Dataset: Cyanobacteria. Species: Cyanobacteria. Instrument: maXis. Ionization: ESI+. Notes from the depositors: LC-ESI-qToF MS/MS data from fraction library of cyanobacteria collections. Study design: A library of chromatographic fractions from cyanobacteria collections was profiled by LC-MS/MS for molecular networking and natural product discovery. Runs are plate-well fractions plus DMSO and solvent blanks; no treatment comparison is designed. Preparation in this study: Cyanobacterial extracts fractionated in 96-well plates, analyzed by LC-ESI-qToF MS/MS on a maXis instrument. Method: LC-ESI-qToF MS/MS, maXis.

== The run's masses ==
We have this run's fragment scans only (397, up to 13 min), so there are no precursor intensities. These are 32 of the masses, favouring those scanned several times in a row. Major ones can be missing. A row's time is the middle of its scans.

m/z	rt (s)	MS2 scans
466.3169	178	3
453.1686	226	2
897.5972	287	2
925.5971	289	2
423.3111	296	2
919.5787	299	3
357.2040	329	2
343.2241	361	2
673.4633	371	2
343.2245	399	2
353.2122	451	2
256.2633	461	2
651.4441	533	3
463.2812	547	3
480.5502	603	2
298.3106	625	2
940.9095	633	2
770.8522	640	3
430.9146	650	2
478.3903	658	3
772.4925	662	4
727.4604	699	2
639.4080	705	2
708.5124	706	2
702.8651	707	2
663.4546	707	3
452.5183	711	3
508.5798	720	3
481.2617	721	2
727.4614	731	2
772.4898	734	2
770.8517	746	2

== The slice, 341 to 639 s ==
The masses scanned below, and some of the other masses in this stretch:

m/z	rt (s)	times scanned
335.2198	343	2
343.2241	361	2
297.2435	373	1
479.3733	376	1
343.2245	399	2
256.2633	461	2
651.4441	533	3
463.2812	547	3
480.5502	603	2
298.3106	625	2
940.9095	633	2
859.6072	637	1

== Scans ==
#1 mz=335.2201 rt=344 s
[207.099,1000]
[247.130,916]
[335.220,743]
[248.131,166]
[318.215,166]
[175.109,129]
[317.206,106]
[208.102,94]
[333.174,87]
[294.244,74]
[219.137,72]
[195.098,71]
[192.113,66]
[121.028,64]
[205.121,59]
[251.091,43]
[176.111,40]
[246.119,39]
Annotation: Likely formula C18H32O4 ([M+Na]+, ion C18H32NaO4+).
Fragment ions: 121.028 C7H5O2+; 175.109 C10H16NaO+ loss of C8H16O3; 195.098 C9H16NaO3+ loss of C9H16O; 205.121 C11H18NaO2+ loss of C7H14O2; 207.099 C10H16NaO3+ loss of C8H16O; 219.137 C12H20NaO2+ loss of C6H12O2; 247.130 C13H20NaO3+ loss of C5H12O; 317.206 C18H30NaO3+ loss of H2O; 335.220 C18H32NaO4+ (precursor)

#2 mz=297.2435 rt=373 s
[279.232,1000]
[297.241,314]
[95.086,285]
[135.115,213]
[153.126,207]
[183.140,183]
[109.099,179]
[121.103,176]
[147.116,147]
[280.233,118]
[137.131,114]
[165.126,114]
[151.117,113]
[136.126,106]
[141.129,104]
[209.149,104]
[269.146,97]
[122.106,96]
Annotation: Composition C18H33O3+; not identified further.
Fragment ions: 95.086 C7H11+; 109.099 C8H13+ loss of C10H20O3; 121.103 C9H13+ loss of C9H20O3; 135.115 C10H15+ loss of C8H18O3; 137.131 C10H17+ loss of C8H16O3; 147.116 C11H15+; 153.126 C10H17O+ loss of C8H16O2; 165.126 C11H17O+ loss of C7H16O2; 183.140 C11H19O2+ loss of C7H14O; 279.232 C18H31O2+ loss of H2O; 297.241 C18H33O3+ (precursor)

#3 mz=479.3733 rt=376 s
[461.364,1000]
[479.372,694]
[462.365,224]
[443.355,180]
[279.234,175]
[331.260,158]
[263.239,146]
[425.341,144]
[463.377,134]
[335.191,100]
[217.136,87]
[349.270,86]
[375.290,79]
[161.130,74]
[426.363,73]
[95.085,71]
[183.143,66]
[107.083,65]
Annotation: Composition C29H51O5+; not identified further.
Fragment ions: 95.085 C7H11+; 263.239 C18H31O+; 279.234 C18H31O2+; 331.260 C22H35O2+ loss of C7H16O3; 349.270 C22H37O3+ loss of C7H14O2; 375.290 C24H39O3+ loss of C5H12O2; 425.341 C29H45O2+ loss of 3 H2O; 443.355 C29H47O3+ loss of 2 H2O; 461.364 C29H49O4+ loss of H2O; 479.372 C29H51O5+ (precursor)

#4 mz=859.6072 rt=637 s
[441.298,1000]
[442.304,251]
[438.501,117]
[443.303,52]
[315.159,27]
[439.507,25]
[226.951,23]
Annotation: Composition C52H84NaO8+; not identified further. Likely class: Benzene and substituted derivatives.

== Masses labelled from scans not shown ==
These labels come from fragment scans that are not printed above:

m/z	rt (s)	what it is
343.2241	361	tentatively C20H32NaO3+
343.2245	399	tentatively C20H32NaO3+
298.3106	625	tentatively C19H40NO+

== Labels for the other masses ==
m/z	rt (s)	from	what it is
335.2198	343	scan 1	probably C18H32O4 [M+Na]+
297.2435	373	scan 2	C18H33O3+
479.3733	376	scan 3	C29H51O5+
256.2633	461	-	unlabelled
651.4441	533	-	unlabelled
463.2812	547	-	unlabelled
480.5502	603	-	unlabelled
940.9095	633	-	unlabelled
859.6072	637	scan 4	C52H84NaO8+